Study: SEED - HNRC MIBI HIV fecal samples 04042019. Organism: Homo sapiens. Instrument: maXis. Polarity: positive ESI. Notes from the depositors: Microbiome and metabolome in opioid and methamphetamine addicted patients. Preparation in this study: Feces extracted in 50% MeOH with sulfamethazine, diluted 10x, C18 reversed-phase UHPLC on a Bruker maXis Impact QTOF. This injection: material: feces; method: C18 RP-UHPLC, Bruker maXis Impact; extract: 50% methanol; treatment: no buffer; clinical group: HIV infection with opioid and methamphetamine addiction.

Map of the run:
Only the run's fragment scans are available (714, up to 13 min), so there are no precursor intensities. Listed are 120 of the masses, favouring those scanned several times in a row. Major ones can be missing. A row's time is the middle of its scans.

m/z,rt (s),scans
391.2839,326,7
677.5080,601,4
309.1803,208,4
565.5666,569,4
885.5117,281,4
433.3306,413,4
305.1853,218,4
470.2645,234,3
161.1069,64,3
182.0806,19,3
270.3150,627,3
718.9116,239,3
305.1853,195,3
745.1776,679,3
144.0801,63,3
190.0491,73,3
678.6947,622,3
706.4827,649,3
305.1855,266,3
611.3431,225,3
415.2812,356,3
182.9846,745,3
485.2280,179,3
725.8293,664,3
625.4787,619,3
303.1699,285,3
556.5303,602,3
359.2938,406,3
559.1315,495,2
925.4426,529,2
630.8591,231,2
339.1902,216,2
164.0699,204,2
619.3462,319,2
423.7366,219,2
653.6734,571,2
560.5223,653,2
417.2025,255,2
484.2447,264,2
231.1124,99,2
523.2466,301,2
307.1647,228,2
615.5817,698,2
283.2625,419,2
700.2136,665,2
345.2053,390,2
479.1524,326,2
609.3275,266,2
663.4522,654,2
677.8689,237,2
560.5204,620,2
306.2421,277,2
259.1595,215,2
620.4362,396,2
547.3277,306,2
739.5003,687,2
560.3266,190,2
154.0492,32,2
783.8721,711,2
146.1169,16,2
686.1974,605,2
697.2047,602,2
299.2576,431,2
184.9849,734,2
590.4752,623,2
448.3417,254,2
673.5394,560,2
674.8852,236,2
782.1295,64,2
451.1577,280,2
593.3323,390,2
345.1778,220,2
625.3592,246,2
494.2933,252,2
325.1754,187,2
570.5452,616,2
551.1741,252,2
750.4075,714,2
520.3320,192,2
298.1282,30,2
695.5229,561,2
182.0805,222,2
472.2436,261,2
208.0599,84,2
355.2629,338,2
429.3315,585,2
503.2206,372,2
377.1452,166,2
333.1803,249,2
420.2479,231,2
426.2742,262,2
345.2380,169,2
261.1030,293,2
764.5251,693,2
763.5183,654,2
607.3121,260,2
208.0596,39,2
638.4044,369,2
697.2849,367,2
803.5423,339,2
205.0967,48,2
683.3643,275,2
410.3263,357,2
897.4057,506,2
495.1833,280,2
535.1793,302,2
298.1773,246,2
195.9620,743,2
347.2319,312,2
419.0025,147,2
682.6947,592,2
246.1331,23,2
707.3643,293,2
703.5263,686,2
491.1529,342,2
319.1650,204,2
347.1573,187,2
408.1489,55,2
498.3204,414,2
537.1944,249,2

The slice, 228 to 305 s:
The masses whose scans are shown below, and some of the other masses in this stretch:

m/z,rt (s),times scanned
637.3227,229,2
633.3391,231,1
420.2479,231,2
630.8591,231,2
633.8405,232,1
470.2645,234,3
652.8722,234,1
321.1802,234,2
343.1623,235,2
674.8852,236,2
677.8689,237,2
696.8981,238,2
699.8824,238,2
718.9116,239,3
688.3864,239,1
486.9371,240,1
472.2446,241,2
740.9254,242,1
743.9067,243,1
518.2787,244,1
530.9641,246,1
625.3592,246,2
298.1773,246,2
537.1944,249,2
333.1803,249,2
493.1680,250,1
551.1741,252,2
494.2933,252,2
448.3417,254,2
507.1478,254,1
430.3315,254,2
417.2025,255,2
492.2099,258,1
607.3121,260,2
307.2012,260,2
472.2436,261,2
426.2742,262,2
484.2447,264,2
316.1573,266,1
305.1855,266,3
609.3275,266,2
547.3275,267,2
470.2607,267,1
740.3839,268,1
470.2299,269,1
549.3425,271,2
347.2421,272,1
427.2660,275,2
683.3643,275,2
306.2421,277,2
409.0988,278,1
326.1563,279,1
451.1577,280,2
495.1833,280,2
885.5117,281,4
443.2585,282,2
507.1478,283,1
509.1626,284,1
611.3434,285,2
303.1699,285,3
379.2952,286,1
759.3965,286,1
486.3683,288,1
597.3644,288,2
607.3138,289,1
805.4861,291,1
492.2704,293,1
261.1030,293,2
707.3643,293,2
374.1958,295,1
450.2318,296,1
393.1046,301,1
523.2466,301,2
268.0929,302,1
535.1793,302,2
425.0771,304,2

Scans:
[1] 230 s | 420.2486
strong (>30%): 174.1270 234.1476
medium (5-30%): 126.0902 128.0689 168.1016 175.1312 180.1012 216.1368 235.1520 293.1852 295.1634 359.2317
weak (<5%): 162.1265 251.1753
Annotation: Best ion formula, uncertain: C22H34N3O5+.
Peak assignments:
  126.0902: C7H12NO+
  168.1016: C9H14NO2+
  174.1270: C12H16N+
  180.1012: C10H14NO2+
  216.1368: C14H18NO+
  234.1476: C14H20NO2+ (C8H14N2O3 lost)
  251.1753: C14H23N2O2+ (C8H11NO3 lost)
  293.1852: C16H25N2O3+ (C6H9NO2 lost)
  295.1634: C15H23N2O4+ (C7H11NO lost)
  359.2317: C21H31N2O3+ (CH3NO2 lost)

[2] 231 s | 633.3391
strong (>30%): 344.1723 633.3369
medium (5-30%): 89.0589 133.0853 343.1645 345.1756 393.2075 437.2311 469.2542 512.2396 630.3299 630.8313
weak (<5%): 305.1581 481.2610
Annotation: Small ions: 133.0853 C6H13O3+, 89.0589 C4H9O2+. Often a marker: 133.0853 (polyethylene glycol unit); isomers are possible. No confident formula. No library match.

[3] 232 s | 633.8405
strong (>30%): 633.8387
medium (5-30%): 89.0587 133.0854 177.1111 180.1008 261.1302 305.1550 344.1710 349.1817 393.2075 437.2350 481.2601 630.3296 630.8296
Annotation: Small ions: 133.0854 C6H13O3+, 89.0587 C4H9O2+. Often a marker: 133.0854 (polyethylene glycol unit), 89.0587 (polyethylene glycol unit); isomers are possible. No confident formula. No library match.

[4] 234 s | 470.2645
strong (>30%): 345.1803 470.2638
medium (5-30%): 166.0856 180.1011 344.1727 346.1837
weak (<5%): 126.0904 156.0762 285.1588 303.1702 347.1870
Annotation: Best ion formula, uncertain: C26H36N3O5+. Possibly formed in the source.
Peak assignments:
  126.0904: C7H12NO+
  166.0856: C9H12NO2+
  180.1011: C10H14NO2+
  285.1588: C17H21N2O2+ (C9H15NO3 lost)
  344.1727: C19H24N2O4+•
  345.1803: C19H25N2O4+ (C7H11NO lost)
  470.2638: C26H36N3O5+ (precursor)

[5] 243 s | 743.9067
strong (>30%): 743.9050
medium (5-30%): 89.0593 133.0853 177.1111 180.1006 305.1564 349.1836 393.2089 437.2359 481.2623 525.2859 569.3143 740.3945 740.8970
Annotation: Small ions: 133.0853 C6H13O3+, 89.0593 C4H9O2+. Often a marker: 133.0853 (polyethylene glycol unit), 89.0593 (polyethylene glycol unit); isomers are possible. No confident formula. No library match.

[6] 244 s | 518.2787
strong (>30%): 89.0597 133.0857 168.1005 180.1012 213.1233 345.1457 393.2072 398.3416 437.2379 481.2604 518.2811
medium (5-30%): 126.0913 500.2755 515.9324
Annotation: Small ions: 133.0857 C6H13O3+, 126.0913 C7H12NO+, 89.0597 C4H9O2+. Often a marker: 133.0857 (polyethylene glycol unit), 89.0597 (polyethylene glycol unit); isomers are possible. No confident formula. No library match.

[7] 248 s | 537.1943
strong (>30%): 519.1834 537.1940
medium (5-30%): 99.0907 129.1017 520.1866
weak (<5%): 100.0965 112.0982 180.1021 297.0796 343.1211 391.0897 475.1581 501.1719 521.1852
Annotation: Likely formula C23H32N6O5S2 ([M+H]+, ion C23H33N6O5S2+).
Peak assignments:
  99.0907: C5H11N2+
  129.1017: C6H13N2O+
  180.1021: C10H14NO2+
  501.1719: C23H29N6O3S2+ (2 H2O lost)
  519.1834: C23H31N6O4S2+ (H2O lost)
  537.1940: C23H33N6O5S2+ (precursor)
Candidates for C23H32N6O5S2 [M+H]+, with the chance of each:
  CCCc1nc(CO)c2c(=S)nc(-c3cc(S(=O)(=O)N4CCN(CCO)CC4)ccc3OCC)[nH]n12 (in silico) (0.06)
  CCOc1ccc(S(=O)(=O)N2CCN(CCO)CC2)cc1-c1nc(=S)c2c(C)nc(C(O)CC)n2[nH]1 (in silico) (0.05)
  other (0.89)

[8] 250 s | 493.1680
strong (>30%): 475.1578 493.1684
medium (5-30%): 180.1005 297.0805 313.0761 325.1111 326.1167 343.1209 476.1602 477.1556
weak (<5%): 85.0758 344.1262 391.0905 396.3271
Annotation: Neutral losses: H2O to 475.1578. Tentative formulas, best first: C23H26N4NaO7+ 0.21. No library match.

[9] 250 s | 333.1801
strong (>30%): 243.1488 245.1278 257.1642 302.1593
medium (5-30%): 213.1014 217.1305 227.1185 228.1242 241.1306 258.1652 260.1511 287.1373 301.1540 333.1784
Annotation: Likely formula C18H24N2O4 ([M+H]+, ion C18H25N2O4+).
Peak assignments:
  213.1014: C13H13N2O+ (C5H12O3 lost)
  228.1242: C14H16N2O+•
  241.1306: C12H19NO4+•
  243.1488: C15H19N2O+ (C3H6O3 lost)
  245.1278: C14H17N2O2+ (C4H8O2 lost)
  257.1642: C16H21N2O+ (C2H4O3 lost)
  260.1511: C15H20N2O2+•
  287.1373: C16H19N2O3+ (C2H6O lost)
  301.1540: C17H21N2O3+ (CH4O lost)
  333.1784: C18H25N2O4+ (precursor)

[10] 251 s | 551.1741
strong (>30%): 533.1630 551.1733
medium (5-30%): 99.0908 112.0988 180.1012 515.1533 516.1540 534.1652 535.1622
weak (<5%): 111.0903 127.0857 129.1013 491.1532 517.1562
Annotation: Neutral losses: H2O to 533.1630, 2 H2O to 515.1533. Small ions: 99.0908 C5H11N2+. No confident formula. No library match.

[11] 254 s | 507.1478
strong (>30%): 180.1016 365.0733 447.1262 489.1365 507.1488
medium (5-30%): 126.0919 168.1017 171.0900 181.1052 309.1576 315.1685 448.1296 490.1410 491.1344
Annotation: Neutral losses: H2O to 489.1365, C2H4O2 to 447.1262. Small ions: 168.1017 C9H14NO2+. No confident formula. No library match.

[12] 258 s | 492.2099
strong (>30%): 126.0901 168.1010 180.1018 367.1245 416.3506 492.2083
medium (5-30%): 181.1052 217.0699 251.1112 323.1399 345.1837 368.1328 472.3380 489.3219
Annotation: No confident formula. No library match.

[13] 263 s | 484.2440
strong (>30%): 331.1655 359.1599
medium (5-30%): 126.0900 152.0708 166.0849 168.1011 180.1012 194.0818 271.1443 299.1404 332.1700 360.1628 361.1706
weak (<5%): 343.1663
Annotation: Likely formula C26H33N3O6 ([M+H]+, ion C26H34N3O6+). Likely class: Tetrapyrroles and derivatives.
Peak assignments:
  126.0900: C7H12NO+
  152.0708: C8H10NO2+
  166.0849: C9H12NO2+
  168.1011: C9H14NO2+
  180.1012: C10H14NO2+
  331.1655: C18H23N2O4+ (C8H11NO2 lost)
  343.1663: C24H23O2+
  359.1599: C19H23N2O5+ (C7H11NO lost)

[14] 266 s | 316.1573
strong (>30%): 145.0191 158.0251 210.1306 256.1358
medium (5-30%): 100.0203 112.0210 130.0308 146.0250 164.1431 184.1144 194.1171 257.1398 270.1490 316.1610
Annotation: Neutral losses: C2H4O2 to 256.1358, C5H8O4 to 184.1144. Tentative formulas, best first: C15H26NO4S+ 0.60. Top candidate: [M+H]+ of C15H25NO4S. Assuming C15H26NO4S+: fragments: 256.1358 C13H22NO2S+, 210.1306 C12H20NS+, 194.1171 C11H16NO2+, 184.1144 C10H18NS+, 164.1431 C11H18N+, 130.0308 C5H8NOS+, 112.0210 C5H6NS+, 100.0203 C4H6NS+. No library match.

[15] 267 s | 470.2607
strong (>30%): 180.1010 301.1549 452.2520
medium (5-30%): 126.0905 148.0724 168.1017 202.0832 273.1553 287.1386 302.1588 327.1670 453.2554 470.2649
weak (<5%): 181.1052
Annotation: Best ion formula, uncertain: C24H37N3NaO5+. Another ion of the same compound would help confirm this.
Peak assignments:
  126.0905: C7H12NO+
  148.0724: C7H11NNaO+
  168.1017: C9H14NO2+
  180.1010: C10H14NO2+
  202.0832: C10H13NNaO2+
  273.1553: C14H22N2NaO2+ (C10H15NO3 lost)
  287.1386: C16H19N2O3+ (C8H18NNaO2 lost)
  301.1549: C17H21N2O3+ (C7H16NNaO2 lost)
  327.1670: C17H24N2NaO3+ (C7H13NO2 lost)
  452.2520: C24H35N3NaO4+ (H2O lost)
  470.2649: C24H37N3NaO5+ (precursor)

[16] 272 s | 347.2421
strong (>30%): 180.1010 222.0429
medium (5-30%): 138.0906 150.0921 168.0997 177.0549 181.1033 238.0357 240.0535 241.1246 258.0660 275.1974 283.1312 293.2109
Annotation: Ion formula C18H35O6+; adduct and structure open. A better scan would help confirm this.

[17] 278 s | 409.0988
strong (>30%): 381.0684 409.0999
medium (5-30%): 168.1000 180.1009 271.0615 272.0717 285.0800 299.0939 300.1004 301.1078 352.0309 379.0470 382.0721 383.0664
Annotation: Likely CCCc1nn(C)c2c(=S)nc(-c3cc(S(=O)(=O)O)ccc3OCC)[nH]c12 (C17H20N4O4S2, [M+H]+).
Peak assignments:
  168.1000: C7H12N4O+•
  180.1009: C10H14NO2+
  285.0800: C14H13N4OS+ (C3H8O3S lost)
  299.0939: C15H15N4OS+ (C2H6O3S lost)
  300.1004: C12H18N3O4S+ (C5H3NS lost)
  381.0684: C15H17N4O4S2+ (C2H4 lost)
  409.0999: C17H21N4O4S2+ (precursor)
Candidates for C17H20N4O4S2 [M+H]+, with the chance of each:
  CCCc1nn(C)c2c(=S)nc(-c3cc(S(=O)(=O)O)ccc3OCC)[nH]c12 (0.70)
  other (0.30)

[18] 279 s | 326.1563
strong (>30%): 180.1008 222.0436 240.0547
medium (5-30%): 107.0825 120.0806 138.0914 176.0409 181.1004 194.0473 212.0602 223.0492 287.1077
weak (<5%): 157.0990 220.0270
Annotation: Small ions: 138.0914 C8H12NO+, 120.0806 C8H10N+. No confident formula. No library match.

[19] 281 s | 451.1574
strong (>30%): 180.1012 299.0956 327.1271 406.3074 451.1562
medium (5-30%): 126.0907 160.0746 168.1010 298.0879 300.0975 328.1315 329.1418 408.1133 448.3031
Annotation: Best ion formula, uncertain: C27H23N4OS+.

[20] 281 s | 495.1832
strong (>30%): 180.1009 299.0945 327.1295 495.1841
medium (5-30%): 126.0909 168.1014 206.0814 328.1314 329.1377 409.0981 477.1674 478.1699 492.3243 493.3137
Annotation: Likely formula C21H30N6O4S2 ([M+H]+, ion C21H31N6O4S2+). Likely class: Benzene and substituted derivatives.
Peak assignments:
  126.0909: C7H12NO+
  168.1014: C9H14NO2+
  180.1009: C10H14NO2+
  327.1295: C14H23N4OS2+ (C7H8N2O3 lost)
  409.0981: C17H21N4O4S2+ (C4H10N2 lost)
  495.1841: C21H31N6O4S2+ (precursor)
Candidates for C21H30N6O4S2 [M+H]+, with the chance of each:
  CCCc1nn(C)c2c(=S)nc(-c3cc(S(=O)(=O)NCC[N+](C)(C)[O-])ccc3OCC)[nH]c12 (in silico) (0.20)
  other (0.80)

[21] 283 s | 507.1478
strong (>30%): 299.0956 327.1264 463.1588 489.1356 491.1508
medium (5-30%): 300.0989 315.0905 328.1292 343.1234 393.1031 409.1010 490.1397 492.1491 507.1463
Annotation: Neutral losses: H2O to 489.1356. Tentative formulas, best first: C23H24N4NaO8+ 0.18. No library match.

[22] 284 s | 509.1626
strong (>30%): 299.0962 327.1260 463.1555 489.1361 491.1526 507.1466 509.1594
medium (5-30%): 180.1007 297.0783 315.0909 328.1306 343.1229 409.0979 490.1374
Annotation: Neutral losses: H2O to 491.1526, CH2O2 to 463.1555. No confident formula. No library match.

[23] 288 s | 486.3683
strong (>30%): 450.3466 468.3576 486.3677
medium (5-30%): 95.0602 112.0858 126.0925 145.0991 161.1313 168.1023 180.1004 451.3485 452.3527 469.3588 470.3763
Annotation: Likely formula C29H47N3O3 ([M+H]+, ion C29H48N3O3+). Likely class: Steroids and steroid derivatives.
Peak assignments:
  95.0602: C5H7N2+
  112.0858: C5H10N3+
  161.1313: C12H17+
  180.1004: C10H14NO2+
  450.3466: C29H44N3O+ (2 H2O lost)
  468.3576: C29H46N3O2+ (H2O lost)
  486.3677: C29H48N3O3+ (precursor)
Candidates for C29H47N3O3 [M+H]+, with the chance of each:
  CC(CCC(=O)NCCc1cnc[nH]1)C1CCC2C3CC(O)C4CC(O)CCC4(C)C3CCC12C (in silico) (0.10)
  other (0.90)

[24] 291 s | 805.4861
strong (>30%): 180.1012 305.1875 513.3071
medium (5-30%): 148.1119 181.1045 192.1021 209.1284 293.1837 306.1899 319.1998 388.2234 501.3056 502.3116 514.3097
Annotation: Small ions: 148.1119 C10H14N+. No confident formula. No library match.

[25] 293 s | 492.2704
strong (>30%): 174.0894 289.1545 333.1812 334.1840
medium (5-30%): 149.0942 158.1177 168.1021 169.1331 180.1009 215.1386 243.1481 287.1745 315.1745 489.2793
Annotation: Small ions: 169.1331 C9H17N2O+. No confident formula. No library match.

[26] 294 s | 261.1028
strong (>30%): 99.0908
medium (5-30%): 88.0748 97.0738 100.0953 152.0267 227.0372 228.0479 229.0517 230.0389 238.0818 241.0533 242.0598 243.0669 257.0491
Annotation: Small ions: 99.0908 C5H11N2+. Tentative formulas, best first: C17H13N2O+ 0.10. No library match.

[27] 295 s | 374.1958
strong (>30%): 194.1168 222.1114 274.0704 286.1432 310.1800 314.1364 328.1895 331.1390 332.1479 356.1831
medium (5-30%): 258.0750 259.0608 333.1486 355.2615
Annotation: Likely formula C21H27NO5 ([M+H]+, ion C21H28NO5+).
Peak assignments:
  194.1168: C11H16NO2+ (C10H12O3 lost)
  222.1114: C12H16NO3+ (C9H12O2 lost)
  258.0750: C14H12NO4+ (C7H16O lost)
  274.0704: C14H12NO5+ (C7H16 lost)
  286.1432: C17H20NO3+ (C4H8O2 lost)
  310.1800: C20H24NO2+ (CH2O2 + H2O lost)
  314.1364: C18H20NO4+ (C3H8O lost)
  328.1895: C20H26NO3+ (CH2O2 lost)
  331.1390: C18H21NO5+•
  332.1479: C18H22NO5+ (C3H6 lost)
  356.1831: C21H26NO4+ (H2O lost)

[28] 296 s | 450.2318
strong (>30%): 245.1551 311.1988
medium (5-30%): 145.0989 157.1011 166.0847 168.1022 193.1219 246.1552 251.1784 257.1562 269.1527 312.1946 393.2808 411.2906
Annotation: Small ions: 157.1011 C12H13+. No confident formula. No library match.

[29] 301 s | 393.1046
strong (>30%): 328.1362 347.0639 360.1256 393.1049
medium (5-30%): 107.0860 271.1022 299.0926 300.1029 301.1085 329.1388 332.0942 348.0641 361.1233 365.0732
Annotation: Neutral losses: C2H4 to 365.0732. No confident formula. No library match.

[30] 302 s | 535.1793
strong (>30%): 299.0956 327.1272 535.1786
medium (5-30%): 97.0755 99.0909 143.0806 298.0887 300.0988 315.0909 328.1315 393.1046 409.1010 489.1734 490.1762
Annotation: Likely formula C23H30N6O5S2 ([M+H]+, ion C23H31N6O5S2+). Likely class: Carboxylic acids and derivatives.
Peak assignments:
  97.0755: C5H9N2+
  99.0909: C5H11N2+
  143.0806: C6H11N2O2+
  489.1734: C22H29N6O3S2+ (CH2O2 lost)
  535.1786: C23H31N6O5S2+ (precursor)
Candidates for C23H30N6O5S2 [M+H]+, with the chance of each:
  CCCc1nc(C)c2c(=S)nc(-c3cc(S(=O)(=O)N4CCN(CC(=O)O)CC4)ccc3OCC)[nH]n12 (in silico) (0.16)
  other (0.84)

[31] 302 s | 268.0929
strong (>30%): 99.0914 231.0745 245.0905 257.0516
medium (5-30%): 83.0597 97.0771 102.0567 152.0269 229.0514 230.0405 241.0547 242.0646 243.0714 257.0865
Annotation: Small ions: 99.0914 C5H11N2+, 83.0597 C4H7N2+. No confident formula. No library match.

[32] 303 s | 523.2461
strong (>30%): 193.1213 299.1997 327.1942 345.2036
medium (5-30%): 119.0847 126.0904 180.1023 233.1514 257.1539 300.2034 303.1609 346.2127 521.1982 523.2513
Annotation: Small ions: 119.0847 C9H11+. No confident formula. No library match.

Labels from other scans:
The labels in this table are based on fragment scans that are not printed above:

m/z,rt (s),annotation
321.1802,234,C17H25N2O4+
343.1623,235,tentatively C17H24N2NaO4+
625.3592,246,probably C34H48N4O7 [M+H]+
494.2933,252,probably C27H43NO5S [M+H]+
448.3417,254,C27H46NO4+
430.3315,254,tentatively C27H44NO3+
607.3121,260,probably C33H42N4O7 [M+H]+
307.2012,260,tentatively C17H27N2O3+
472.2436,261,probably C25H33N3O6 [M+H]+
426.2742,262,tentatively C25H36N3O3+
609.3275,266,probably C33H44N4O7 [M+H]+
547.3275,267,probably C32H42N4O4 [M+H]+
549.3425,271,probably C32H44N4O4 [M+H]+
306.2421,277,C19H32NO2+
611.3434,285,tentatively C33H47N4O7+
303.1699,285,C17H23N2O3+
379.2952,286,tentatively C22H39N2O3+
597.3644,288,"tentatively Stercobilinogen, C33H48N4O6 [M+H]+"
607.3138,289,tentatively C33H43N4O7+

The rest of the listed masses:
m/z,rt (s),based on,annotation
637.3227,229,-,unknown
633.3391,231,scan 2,unknown
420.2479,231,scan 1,tentatively C22H34N3O5+
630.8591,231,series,"likely an ethoxylated polymer, in a series 44.026 Da apart in neutral mass"
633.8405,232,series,"likely an ethoxylated polymer, in a series 44.026 Da apart in neutral mass"
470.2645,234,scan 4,tentatively C26H36N3O5+
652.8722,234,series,"likely an ethoxylated polymer, in a series 44.026 Da apart in neutral mass"
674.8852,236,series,"likely an ethoxylated polymer, in a series 44.026 Da apart in neutral mass"
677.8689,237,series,"likely an ethoxylated polymer, in a series 44.026 Da apart in neutral mass"
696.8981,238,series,"likely an ethoxylated polymer, in a series 44.026 Da apart in neutral mass"
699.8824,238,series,"likely an ethoxylated polymer, in a series 44.026 Da apart in neutral mass"
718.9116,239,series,"likely an ethoxylated polymer, in a series 44.026 Da apart in neutral mass"
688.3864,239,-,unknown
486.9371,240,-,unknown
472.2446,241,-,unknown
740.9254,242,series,"likely an ethoxylated polymer, in a series 44.026 Da apart in neutral mass"
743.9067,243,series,"likely an ethoxylated polymer, in a series 44.026 Da apart in neutral mass"
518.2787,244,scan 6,unknown
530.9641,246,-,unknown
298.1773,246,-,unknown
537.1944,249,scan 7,probably C23H32N6O5S2 [M+H]+
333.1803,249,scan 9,probably C18H24N2O4 [M+H]+
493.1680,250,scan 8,unknown
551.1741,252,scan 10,unknown
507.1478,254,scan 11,unknown
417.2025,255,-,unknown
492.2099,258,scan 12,unknown
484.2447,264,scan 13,probably C26H33N3O6 [M+H]+
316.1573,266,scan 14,unknown
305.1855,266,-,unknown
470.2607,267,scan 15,tentatively C24H37N3NaO5+
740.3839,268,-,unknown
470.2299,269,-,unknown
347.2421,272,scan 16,probably C18H35O6+
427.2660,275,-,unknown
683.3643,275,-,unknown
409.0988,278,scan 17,"likely CCCc1nn(C)c2c(=S)nc(-c3cc(S(=O)(=O)O)ccc3OCC)[nH]c12, C17H20N4O4S2 [M+H]+"
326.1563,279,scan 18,unknown
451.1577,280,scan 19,tentatively C27H23N4OS+
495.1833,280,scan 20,probably C21H30N6O4S2 [M+H]+
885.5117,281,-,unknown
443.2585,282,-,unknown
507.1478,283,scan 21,unknown
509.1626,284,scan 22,unknown
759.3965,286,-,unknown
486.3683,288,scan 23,probably C29H47N3O3 [M+H]+
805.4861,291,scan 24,unknown
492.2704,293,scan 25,unknown
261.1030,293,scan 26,unknown
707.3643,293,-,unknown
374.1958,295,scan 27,probably C21H27NO5 [M+H]+
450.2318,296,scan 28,unknown
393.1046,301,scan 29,unknown
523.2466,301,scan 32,unknown
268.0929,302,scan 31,unknown
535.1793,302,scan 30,probably C23H30N6O5S2 [M+H]+
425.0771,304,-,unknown